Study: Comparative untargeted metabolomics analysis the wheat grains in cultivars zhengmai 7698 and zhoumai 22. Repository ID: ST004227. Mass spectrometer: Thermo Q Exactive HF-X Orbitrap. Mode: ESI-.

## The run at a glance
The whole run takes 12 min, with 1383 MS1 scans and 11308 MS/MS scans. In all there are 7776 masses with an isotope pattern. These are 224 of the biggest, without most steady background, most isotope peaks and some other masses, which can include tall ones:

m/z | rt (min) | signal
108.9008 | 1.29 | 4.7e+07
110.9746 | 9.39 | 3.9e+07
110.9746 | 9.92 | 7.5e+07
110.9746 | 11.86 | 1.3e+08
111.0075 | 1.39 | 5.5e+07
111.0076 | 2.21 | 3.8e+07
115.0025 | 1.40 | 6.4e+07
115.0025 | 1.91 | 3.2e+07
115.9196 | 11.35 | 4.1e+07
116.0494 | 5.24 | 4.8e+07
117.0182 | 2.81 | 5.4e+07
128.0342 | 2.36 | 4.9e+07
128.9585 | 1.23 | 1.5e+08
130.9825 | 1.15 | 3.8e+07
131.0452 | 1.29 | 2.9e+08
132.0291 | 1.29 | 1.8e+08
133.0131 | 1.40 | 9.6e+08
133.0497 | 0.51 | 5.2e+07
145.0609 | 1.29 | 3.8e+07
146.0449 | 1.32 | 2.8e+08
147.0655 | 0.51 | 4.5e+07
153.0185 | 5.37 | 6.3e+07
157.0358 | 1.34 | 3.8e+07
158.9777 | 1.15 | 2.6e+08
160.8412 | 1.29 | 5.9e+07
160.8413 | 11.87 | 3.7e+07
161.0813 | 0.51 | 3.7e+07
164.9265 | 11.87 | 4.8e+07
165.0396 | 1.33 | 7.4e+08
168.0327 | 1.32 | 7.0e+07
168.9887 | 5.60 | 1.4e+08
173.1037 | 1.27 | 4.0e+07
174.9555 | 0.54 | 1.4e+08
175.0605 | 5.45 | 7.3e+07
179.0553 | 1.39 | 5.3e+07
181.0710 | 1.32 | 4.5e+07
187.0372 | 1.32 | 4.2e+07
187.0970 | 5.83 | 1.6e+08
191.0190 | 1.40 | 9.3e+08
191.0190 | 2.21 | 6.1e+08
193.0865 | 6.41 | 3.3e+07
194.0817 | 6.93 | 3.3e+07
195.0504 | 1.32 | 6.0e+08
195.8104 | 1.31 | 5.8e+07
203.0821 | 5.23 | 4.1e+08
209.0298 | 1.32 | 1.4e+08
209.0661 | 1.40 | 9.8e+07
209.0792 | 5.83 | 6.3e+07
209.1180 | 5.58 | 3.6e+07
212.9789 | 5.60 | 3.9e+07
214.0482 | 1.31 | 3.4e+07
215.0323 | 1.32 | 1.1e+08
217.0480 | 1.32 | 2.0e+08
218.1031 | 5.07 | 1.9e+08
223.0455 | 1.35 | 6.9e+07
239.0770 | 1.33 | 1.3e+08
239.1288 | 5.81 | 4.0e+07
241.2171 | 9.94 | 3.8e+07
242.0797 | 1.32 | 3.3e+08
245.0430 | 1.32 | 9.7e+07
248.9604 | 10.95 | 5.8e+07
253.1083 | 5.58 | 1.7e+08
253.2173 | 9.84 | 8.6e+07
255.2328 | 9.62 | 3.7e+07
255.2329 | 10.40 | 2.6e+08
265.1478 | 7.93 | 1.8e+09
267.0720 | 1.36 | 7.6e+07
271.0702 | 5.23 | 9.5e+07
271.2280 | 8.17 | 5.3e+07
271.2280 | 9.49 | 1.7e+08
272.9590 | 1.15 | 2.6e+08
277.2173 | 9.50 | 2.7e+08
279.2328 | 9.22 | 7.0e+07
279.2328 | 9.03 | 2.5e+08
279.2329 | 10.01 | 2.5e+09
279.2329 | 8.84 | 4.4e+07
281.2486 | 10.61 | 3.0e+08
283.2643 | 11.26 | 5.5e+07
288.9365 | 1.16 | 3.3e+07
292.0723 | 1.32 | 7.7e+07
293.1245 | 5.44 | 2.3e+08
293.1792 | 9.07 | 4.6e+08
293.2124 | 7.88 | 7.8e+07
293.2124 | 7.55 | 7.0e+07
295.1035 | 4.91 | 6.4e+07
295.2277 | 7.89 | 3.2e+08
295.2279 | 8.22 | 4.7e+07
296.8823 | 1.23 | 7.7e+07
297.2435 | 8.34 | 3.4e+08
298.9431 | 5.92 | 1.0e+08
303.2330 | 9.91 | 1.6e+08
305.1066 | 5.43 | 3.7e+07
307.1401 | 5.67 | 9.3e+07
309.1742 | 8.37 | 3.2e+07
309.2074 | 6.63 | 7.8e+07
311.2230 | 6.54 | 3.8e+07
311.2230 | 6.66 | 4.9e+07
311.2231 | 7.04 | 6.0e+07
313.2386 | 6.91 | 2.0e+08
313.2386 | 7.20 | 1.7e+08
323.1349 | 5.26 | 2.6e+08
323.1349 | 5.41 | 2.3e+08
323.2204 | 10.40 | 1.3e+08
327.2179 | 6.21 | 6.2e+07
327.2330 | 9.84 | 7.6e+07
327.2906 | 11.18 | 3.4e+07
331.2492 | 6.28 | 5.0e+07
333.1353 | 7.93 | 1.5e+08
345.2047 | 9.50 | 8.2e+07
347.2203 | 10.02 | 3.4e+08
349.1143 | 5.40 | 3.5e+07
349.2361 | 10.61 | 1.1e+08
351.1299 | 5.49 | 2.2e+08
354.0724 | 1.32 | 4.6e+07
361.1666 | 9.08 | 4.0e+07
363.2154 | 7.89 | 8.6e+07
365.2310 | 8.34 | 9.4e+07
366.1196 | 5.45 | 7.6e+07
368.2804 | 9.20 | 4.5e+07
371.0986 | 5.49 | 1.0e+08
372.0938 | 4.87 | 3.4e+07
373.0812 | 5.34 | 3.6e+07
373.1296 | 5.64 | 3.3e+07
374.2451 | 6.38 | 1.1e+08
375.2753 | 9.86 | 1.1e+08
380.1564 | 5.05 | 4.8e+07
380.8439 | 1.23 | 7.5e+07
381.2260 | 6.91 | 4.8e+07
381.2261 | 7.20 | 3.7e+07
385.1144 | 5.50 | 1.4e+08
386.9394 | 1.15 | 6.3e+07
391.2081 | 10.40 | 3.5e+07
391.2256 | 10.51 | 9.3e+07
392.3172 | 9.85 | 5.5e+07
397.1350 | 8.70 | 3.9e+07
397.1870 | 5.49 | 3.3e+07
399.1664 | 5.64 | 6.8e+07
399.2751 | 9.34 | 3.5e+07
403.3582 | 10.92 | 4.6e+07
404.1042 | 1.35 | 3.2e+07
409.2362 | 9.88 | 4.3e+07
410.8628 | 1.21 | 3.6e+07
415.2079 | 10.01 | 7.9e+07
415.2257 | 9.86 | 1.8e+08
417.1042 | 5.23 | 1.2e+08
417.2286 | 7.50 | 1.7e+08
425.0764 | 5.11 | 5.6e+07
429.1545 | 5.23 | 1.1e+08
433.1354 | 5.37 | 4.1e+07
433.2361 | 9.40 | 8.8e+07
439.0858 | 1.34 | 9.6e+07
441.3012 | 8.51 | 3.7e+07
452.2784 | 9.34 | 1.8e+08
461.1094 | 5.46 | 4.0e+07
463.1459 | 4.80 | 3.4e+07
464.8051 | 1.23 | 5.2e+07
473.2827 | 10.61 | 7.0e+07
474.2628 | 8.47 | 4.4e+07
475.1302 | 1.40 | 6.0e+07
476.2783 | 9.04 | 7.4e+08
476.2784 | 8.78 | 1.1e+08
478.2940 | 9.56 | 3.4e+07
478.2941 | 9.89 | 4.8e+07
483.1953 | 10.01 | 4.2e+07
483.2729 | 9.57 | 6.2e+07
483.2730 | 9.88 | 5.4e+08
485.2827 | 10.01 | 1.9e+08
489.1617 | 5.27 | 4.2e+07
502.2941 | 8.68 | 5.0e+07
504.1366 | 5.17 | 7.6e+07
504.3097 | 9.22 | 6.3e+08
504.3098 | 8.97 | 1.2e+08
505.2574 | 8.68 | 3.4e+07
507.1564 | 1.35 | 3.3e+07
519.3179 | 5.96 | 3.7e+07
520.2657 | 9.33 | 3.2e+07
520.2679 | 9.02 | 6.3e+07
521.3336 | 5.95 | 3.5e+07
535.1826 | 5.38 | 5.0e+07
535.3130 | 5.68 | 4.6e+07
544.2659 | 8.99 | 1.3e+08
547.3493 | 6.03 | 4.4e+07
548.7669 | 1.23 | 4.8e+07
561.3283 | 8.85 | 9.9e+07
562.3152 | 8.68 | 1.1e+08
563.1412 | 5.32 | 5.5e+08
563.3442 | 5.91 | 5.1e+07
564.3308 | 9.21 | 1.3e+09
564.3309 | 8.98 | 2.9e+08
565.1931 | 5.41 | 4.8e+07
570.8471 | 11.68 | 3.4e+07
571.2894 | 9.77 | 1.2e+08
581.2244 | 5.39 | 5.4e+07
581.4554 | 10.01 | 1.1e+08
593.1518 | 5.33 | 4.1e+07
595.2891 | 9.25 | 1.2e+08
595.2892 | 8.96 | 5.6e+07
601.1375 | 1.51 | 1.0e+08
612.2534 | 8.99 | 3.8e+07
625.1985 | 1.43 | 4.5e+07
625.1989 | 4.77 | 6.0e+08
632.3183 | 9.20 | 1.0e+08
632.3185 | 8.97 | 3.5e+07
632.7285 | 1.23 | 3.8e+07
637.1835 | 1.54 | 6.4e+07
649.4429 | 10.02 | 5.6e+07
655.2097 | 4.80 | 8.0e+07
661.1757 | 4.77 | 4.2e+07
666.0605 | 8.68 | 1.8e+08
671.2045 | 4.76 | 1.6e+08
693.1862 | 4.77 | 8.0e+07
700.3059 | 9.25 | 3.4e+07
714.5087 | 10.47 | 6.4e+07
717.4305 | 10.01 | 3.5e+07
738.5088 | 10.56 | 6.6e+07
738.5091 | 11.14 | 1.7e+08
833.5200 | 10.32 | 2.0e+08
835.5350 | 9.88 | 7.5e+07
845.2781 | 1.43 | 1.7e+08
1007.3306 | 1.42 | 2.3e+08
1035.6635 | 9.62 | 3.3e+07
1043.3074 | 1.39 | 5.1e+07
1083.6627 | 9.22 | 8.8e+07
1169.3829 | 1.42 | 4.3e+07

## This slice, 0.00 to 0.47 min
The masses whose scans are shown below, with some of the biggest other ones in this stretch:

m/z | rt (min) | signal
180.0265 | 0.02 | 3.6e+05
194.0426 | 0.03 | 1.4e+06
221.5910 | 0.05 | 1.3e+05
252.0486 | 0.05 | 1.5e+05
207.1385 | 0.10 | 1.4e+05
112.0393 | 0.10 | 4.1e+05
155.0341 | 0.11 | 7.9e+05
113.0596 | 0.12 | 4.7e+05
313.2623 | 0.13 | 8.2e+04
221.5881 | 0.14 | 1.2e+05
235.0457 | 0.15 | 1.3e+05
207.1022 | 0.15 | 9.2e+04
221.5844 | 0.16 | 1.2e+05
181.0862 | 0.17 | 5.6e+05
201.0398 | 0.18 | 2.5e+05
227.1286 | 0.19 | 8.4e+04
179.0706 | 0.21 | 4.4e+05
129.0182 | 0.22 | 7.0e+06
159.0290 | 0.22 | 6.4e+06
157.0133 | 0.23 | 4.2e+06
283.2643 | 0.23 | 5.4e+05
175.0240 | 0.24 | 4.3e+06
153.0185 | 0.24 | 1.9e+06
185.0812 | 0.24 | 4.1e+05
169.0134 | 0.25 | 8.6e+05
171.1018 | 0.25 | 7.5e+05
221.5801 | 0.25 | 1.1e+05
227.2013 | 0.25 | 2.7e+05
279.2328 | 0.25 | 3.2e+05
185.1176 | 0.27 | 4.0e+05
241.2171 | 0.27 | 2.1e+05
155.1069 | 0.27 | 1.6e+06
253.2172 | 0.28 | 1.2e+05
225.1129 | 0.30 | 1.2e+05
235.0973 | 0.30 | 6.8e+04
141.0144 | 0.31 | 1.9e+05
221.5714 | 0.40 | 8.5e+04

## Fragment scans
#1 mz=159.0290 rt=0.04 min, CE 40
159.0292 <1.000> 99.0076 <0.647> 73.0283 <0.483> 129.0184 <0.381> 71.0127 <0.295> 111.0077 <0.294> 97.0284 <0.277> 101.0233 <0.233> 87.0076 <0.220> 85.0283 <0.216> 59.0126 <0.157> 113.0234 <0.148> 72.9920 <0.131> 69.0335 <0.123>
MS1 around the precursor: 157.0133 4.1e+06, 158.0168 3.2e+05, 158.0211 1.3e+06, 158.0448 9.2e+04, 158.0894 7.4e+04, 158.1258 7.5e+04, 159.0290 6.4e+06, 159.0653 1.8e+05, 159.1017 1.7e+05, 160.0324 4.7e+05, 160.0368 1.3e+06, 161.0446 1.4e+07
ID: Composition C6H7O5-; not identified further. (p = 0.92).
Peak assignments: 59.0126: C2H3O2- | 69.0335: C4H5O- | 71.0127: C3H3O2- | 72.9920: C2HO3- | 73.0283: C3H5O2- | 85.0283: C4H5O2- | 87.0076: C3H3O3- | 97.0284: C5H5O2- | 99.0076: C4H3O3- | 101.0233: C4H5O3- | 111.0077: C5H3O3- | 113.0234: C5H5O3- | 129.0184: C5H5O4- | 159.0292: precursor

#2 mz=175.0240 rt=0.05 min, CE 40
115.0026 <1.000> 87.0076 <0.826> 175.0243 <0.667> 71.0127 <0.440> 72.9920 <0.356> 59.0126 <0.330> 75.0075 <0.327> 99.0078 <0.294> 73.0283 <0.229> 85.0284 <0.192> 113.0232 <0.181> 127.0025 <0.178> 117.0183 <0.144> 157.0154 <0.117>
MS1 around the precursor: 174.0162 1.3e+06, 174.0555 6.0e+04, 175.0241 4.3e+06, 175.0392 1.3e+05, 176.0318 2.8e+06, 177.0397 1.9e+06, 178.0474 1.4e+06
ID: Composition C6H7O6-; not identified further. (p = 1.00).
Peak assignments: 59.0126: C2H3O2- | 71.0127: C3H3O2- | 72.9920: C2HO3- | 73.0283: C3H5O2- | 75.0075: C2H3O3- | 85.0284: C4H5O2- | 87.0076: C3H3O3- | 99.0078: C4H3O3- | 113.0232: C5H5O3- | 115.0026: C4H3O4- | 117.0183: C4H5O4- | 127.0025: C5H3O4- | 175.0243: precursor

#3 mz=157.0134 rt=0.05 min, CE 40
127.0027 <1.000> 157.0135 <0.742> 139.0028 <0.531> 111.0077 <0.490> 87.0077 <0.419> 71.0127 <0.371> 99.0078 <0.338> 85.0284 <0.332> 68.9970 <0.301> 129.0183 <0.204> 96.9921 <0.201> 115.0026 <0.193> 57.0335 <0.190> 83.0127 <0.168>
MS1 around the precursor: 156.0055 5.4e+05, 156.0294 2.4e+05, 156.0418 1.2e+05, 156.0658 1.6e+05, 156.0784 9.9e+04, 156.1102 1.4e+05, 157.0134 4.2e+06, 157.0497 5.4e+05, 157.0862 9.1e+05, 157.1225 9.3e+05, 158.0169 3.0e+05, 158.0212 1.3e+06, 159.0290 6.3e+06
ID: Composition C6H5O5-; not identified further. (p = 0.92).
Peak assignments: 57.0335: C3H5O- | 68.9970: C3HO2- | 71.0127: C3H3O2- | 83.0127: C4H3O2- | 85.0284: C4H5O2- | 87.0077: C3H3O3- | 96.9921: C4HO3- | 99.0078: C4H3O3- | 111.0077: C5H3O3- | 115.0026: C4H3O4- | 127.0027: C5H3O4- | 129.0183: C5H5O4- | 157.0135: precursor

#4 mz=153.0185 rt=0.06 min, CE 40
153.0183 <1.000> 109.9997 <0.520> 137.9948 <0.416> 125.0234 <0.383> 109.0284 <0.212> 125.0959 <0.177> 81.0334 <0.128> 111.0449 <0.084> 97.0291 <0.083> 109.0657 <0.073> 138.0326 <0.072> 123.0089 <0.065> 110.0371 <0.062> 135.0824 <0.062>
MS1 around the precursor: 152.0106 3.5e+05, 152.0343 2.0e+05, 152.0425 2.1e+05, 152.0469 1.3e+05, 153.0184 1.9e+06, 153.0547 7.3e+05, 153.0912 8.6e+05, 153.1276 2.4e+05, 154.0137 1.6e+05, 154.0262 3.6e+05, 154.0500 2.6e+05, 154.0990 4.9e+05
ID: C7H5O4-; most likely C7H6O4 as [M-H]-. No structure assigned. (p = 0.86) The spectrum may be mixed.
Peak assignments: 81.0334: C5H5O- | 97.0291: C5H5O2- | 109.0284: C6H5O2- | 125.0234: C6H5O3- | 153.0183: precursor

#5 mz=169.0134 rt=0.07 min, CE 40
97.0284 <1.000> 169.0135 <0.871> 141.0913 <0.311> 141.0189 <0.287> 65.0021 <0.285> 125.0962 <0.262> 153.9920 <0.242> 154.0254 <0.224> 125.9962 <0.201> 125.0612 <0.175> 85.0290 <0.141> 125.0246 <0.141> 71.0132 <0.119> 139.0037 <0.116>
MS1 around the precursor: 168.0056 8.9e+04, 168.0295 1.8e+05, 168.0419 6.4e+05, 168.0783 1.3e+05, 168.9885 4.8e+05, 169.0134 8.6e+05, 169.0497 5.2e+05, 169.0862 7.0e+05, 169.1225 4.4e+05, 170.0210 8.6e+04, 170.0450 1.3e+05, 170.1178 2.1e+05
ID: Composition C7H5O5-; not identified further. (p = 0.91).
Peak assignments: 65.0021: C4HO- | 71.0132: C3H3O2- | 85.0290: C4H5O2- | 97.0284: C5H5O2- | 125.0246: C6H5O3- | 141.0189: C6H5O4- | 169.0135: precursor

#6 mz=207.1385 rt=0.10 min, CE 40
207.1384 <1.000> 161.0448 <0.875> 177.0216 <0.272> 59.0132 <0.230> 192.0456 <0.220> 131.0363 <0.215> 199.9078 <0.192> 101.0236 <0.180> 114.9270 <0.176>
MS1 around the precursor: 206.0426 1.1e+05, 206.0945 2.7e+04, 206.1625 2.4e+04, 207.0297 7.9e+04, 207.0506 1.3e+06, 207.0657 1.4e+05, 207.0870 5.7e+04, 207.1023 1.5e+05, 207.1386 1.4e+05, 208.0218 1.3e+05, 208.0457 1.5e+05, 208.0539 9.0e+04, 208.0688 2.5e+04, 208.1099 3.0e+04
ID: Unassigned. The spectrum may be mixed.

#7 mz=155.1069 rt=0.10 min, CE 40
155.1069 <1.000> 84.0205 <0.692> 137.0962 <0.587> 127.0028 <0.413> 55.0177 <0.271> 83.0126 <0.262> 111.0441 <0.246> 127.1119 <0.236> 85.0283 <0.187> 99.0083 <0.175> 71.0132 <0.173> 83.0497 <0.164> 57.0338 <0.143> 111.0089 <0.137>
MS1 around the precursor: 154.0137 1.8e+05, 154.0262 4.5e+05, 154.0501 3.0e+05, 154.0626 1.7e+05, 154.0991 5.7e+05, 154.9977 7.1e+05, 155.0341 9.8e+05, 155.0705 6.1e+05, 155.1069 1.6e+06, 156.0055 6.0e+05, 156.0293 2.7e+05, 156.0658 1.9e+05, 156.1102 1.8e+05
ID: Composition C9H15O2-; not identified further. (p = 0.92).
Peak assignments: 55.0177: C3H3O- | 57.0338: C3H5O- | 71.0132: C3H3O2- | 83.0126: C4H3O2- | 83.0497: C5H7O- | 85.0283: C4H5O2- | 111.0441: C6H7O2- | 127.1119: C8H15O- | 137.0962: C9H13O- | 155.1069: precursor

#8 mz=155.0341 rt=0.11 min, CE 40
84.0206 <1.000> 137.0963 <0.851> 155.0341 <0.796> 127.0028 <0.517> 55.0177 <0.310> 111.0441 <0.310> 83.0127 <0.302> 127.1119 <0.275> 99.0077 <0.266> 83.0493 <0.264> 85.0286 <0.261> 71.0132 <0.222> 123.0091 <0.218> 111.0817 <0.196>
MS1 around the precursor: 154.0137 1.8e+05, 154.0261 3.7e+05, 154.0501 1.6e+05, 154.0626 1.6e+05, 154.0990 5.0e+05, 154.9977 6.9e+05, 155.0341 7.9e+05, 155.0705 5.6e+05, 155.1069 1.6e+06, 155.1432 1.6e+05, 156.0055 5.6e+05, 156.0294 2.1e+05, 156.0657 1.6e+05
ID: Composition C7H7O4-; not identified further. (p = 0.91).
Peak assignments: 55.0177: C3H3O- | 71.0132: C3H3O2- | 83.0127: C4H3O2- | 83.0493: C5H7O- | 85.0286: C4H5O2- | 99.0077: C4H3O3- | 111.0441: C6H7O2- | 127.0028: C5H3O4- | 155.0341: precursor

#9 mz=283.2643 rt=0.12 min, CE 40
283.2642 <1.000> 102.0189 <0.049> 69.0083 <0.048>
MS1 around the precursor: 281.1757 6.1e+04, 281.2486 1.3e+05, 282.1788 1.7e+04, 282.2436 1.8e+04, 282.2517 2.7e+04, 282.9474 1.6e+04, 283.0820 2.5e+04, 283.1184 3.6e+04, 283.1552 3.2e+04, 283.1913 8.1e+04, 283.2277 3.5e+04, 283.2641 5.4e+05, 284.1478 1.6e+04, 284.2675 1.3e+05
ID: Tentative composition C18H35O2-. This scan alone may not settle the call.

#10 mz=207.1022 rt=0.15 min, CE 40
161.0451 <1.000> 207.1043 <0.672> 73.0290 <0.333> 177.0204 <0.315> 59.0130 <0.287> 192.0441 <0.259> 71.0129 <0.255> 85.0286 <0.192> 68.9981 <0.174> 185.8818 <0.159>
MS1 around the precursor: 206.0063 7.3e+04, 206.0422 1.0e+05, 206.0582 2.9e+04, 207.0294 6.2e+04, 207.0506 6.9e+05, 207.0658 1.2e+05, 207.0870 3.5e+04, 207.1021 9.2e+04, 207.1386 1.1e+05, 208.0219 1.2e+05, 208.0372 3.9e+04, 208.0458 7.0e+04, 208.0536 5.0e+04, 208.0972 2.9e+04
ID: No annotation. The spectrum may be mixed.

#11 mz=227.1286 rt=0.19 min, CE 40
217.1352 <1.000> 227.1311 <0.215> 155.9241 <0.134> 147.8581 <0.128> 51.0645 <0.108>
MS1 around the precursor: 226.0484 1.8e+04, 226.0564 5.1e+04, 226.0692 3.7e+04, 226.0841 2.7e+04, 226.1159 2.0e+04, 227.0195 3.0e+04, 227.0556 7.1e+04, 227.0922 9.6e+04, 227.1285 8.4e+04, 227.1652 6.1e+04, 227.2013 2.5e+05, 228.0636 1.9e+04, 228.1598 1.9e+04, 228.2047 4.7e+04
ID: Tentative composition C12H19O4-. The spectrum may be mixed.

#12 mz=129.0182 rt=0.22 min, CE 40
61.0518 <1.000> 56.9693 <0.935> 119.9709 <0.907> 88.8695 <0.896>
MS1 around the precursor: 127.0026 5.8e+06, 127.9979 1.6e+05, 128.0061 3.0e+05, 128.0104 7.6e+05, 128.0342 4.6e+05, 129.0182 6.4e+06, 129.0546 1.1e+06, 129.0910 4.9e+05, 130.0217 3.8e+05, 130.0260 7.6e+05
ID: Likely inorganic or metal-containing ion. (p = 0.65)

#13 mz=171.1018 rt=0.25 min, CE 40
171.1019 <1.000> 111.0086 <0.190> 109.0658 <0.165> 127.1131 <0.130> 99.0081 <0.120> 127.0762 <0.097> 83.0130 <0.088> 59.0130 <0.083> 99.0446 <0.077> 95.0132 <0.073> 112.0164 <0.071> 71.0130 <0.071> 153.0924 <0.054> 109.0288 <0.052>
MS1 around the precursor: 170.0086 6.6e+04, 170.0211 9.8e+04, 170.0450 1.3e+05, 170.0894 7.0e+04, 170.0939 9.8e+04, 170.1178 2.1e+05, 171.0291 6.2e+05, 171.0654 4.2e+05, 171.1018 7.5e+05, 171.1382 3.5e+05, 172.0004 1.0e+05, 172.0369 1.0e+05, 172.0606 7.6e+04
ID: Tentative composition C9H15O3-. (p = 0.88) The spectrum may be mixed.
Peak assignments: 59.0130: C2H3O2- | 71.0130: C3H3O2- | 83.0130: C4H3O2- | 99.0081: C4H3O3- | 99.0446: C5H7O2- | 109.0288: C6H5O2- | 109.0658: C7H9O- | 127.0762: C7H11O2- | 171.1019: precursor

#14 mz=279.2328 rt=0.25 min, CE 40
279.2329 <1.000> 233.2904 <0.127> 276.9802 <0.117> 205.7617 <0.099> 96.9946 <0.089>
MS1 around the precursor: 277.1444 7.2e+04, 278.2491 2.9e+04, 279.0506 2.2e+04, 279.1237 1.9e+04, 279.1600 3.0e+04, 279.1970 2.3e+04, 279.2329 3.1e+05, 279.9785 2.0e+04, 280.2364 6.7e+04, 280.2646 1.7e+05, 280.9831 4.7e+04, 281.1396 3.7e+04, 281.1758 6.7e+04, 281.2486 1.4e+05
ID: Tentative composition C18H31O2-.

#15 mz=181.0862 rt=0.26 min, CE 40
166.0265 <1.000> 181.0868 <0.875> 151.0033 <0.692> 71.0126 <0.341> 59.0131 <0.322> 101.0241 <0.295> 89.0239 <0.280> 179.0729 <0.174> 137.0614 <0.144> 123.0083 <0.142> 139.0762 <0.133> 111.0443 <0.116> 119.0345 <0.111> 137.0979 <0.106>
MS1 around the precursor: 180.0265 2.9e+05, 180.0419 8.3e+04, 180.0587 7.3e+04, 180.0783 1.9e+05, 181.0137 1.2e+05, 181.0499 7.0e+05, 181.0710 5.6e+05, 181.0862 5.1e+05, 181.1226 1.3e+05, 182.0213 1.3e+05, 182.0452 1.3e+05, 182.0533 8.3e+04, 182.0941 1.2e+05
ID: No annotation. The spectrum may be mixed.

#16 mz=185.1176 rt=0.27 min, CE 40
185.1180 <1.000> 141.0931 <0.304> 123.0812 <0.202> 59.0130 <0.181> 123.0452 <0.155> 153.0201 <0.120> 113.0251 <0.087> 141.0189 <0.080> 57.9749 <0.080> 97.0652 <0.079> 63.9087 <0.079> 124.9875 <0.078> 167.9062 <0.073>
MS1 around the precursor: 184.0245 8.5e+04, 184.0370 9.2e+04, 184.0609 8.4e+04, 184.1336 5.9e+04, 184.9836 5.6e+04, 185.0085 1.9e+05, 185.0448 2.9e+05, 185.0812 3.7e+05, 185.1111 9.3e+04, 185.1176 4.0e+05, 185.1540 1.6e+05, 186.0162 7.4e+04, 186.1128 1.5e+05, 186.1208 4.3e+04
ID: No annotation. The spectrum may be mixed.

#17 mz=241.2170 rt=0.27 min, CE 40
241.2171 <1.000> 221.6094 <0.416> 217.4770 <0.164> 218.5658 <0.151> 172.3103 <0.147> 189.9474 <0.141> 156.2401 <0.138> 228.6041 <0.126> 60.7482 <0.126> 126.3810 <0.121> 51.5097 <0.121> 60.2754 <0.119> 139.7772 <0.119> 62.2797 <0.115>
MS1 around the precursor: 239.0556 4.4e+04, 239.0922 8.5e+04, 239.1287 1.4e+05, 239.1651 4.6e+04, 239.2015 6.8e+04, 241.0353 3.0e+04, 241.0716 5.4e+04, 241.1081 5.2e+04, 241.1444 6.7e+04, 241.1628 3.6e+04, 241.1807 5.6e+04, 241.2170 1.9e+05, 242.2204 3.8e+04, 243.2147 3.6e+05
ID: Tentative composition C15H29O2-. This scan alone may not settle the call. Much of the strong signal is not assigned to this ion. The spectrum may be mixed.

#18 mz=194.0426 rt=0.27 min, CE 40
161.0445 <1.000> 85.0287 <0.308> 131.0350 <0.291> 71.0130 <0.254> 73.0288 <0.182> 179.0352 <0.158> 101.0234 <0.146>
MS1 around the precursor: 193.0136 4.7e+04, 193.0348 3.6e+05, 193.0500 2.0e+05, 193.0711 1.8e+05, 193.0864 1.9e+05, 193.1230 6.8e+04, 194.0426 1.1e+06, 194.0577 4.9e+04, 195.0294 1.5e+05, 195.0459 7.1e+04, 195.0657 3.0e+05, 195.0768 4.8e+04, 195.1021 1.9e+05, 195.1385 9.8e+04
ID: Not annotated.

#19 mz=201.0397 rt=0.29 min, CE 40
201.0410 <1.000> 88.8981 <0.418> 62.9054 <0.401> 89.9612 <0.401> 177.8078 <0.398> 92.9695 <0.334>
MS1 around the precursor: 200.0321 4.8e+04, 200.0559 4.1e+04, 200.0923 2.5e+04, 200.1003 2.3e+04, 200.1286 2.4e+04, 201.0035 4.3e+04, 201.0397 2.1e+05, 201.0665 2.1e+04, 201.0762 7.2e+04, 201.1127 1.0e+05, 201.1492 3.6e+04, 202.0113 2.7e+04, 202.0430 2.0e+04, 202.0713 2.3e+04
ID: Likely inorganic or metal-containing ion. (p = 0.65) The spectrum may be mixed.

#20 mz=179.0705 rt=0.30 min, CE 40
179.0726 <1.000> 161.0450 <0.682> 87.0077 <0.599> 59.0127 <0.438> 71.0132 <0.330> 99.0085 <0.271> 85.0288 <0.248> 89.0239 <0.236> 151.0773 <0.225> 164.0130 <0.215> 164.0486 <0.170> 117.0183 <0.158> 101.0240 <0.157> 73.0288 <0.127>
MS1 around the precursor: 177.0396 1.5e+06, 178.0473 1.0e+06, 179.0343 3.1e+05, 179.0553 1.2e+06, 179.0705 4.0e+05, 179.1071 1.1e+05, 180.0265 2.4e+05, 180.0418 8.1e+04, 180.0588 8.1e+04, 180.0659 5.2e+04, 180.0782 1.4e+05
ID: No confident match or formula. The spectrum may be mixed.

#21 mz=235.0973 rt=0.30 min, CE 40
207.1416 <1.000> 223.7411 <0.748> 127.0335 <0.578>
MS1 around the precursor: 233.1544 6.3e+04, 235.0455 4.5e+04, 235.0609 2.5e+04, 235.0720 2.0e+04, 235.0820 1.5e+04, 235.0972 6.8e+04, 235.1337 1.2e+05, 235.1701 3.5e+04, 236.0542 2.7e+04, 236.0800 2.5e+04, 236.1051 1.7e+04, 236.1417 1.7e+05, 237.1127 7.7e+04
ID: Tentative composition C13H15O4-. The spectrum may be mixed.

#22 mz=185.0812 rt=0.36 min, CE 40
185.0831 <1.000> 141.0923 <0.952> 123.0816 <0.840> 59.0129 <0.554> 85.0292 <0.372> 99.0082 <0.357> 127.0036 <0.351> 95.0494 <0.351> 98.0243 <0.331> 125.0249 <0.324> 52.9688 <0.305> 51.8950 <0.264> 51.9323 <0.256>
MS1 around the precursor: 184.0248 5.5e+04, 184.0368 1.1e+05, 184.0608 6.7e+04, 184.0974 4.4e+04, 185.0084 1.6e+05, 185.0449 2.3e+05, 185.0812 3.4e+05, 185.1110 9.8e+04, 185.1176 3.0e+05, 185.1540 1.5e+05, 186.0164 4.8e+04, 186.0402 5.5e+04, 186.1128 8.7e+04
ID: Tentative composition C9H13O4-. This scan alone may not settle the call. (p = 0.79) The spectrum may be mixed.
Peak assignments: 59.0129: C2H3O2- | 85.0292: C4H5O2- | 95.0494: C6H7O- | 99.0082: C4H3O3- | 123.0816: C8H11O- | 127.0036: C5H3O4-

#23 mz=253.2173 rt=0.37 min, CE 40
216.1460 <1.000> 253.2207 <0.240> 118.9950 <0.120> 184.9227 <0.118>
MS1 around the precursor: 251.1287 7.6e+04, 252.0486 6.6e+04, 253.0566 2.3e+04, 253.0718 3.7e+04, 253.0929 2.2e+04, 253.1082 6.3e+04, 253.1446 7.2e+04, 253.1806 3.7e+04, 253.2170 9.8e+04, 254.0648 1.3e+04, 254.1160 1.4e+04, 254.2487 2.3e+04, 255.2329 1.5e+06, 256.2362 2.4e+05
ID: Composition C16H29O2-; not identified further. Much of the strong signal is not assigned to this ion. The spectrum may be mixed.

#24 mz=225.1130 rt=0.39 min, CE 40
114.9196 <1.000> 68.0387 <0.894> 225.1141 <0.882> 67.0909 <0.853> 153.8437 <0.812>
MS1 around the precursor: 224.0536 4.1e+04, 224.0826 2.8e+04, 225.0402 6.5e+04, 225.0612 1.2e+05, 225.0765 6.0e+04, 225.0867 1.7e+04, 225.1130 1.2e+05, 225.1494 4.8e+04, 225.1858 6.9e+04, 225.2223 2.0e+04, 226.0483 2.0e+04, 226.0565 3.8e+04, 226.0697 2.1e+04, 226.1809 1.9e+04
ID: Tentative composition C12H17O4-. Much of the strong signal is not assigned to this ion. The spectrum may be mixed.

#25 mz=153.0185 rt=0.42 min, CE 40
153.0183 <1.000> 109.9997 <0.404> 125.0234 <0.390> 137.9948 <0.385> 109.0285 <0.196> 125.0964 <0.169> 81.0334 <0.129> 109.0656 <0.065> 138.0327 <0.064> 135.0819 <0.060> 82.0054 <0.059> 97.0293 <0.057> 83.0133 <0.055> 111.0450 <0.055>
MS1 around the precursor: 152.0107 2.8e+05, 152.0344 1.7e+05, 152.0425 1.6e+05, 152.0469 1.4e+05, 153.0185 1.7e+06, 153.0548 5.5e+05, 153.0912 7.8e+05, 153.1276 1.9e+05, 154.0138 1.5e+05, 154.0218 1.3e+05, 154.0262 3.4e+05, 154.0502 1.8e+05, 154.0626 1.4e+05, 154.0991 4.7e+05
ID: C7H5O4-; most likely C7H6O4 as [M-H]-. No structure assigned. (p = 0.86) The spectrum may be mixed.
Peak assignments: 81.0334: C5H5O- | 82.0054: C4H2O2-• | 83.0133: C4H3O2- | 97.0293: C5H5O2- | 109.0285: C6H5O2- | 125.0234: C6H5O3- | 153.0183: precursor

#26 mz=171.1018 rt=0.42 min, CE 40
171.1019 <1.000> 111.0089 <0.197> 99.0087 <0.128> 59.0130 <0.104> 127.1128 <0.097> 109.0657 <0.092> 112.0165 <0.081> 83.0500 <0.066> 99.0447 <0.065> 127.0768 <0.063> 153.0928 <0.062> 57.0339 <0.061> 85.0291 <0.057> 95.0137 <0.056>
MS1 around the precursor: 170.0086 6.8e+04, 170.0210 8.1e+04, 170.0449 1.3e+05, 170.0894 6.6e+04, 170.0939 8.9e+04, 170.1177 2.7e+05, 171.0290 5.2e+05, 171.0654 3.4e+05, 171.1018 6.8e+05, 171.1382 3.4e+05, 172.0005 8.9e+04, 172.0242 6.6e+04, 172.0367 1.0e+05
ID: Tentative composition C9H15O3-. (p = 0.88) The spectrum may be mixed.
Peak assignments: 57.0339: C3H5O- | 59.0130: C2H3O2- | 83.0500: C5H7O- | 85.0291: C4H5O2- | 99.0087: C4H3O3- | 99.0447: C5H7O2- | 109.0657: C7H9O- | 127.1128: C8H15O- | 171.1019: precursor

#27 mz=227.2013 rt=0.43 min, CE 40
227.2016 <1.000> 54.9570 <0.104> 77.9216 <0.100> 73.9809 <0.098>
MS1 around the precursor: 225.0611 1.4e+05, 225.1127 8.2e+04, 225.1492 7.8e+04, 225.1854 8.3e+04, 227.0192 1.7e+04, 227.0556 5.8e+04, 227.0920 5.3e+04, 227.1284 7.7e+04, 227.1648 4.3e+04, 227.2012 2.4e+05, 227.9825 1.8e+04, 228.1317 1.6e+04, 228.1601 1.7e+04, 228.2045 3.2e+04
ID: Tentative composition C14H27O2-. The spectrum may be mixed.

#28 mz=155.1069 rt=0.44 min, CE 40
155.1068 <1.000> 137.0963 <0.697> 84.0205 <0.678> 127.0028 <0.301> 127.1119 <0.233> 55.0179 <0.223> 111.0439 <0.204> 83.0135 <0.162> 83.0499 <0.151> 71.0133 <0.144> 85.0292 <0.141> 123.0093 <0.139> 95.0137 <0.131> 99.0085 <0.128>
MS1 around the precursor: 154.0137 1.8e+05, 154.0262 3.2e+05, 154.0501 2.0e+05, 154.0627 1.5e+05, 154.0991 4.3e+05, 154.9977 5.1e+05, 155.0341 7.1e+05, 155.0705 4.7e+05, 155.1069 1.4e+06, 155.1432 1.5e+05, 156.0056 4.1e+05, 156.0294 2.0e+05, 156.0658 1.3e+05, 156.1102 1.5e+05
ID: Composition C9H15O2-; not identified further. (p = 0.92).
Peak assignments: 55.0179: C3H3O- | 71.0133: C3H3O2- | 83.0135: C4H3O2- | 83.0499: C5H7O- | 85.0292: C4H5O2- | 111.0439: C6H7O2- | 127.1119: C8H15O- | 137.0963: C9H13O- | 155.1068: precursor

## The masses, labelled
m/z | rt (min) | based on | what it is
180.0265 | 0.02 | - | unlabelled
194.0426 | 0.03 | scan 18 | unlabelled
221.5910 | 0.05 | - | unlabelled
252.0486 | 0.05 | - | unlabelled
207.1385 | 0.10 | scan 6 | unlabelled
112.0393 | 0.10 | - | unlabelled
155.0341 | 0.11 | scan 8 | C7H7O4-
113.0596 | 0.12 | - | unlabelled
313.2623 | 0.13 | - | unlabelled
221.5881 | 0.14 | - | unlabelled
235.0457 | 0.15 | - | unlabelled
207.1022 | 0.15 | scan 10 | unlabelled
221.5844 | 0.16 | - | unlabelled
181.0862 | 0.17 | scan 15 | unlabelled
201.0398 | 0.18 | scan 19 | probably an inorganic or metal-containing ion
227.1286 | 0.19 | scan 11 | tentatively C12H19O4- (the spectrum may be mixed)
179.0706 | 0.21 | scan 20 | unlabelled
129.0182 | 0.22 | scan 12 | probably an inorganic or metal-containing ion
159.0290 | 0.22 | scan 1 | C6H7O5-
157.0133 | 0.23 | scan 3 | C6H5O5-
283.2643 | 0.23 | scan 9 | tentatively C18H35O2-
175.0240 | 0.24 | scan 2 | C6H7O6-
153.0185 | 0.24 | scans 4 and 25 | probably C7H6O4 [M-H]- (the spectrum may be mixed)
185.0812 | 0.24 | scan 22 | tentatively C9H13O4- (the spectrum may be mixed)
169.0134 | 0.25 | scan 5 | C7H5O5-
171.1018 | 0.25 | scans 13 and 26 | tentatively C9H15O3- (the spectrum may be mixed)
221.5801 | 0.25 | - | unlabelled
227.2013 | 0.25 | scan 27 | tentatively C14H27O2- (the spectrum may be mixed)
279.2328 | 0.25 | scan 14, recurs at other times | tentatively C18H31O2- (perhaps background, or a peak's tail)
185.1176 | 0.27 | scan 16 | unlabelled
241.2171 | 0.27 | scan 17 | tentatively C15H29O2- (the spectrum may be mixed)
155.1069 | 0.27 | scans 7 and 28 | C9H15O2-
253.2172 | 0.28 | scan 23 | probably C16H29O2- (the spectrum may be mixed)
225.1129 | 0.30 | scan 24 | tentatively C12H17O4- (the spectrum may be mixed)
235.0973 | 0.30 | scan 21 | tentatively C13H15O4- (the spectrum may be mixed)
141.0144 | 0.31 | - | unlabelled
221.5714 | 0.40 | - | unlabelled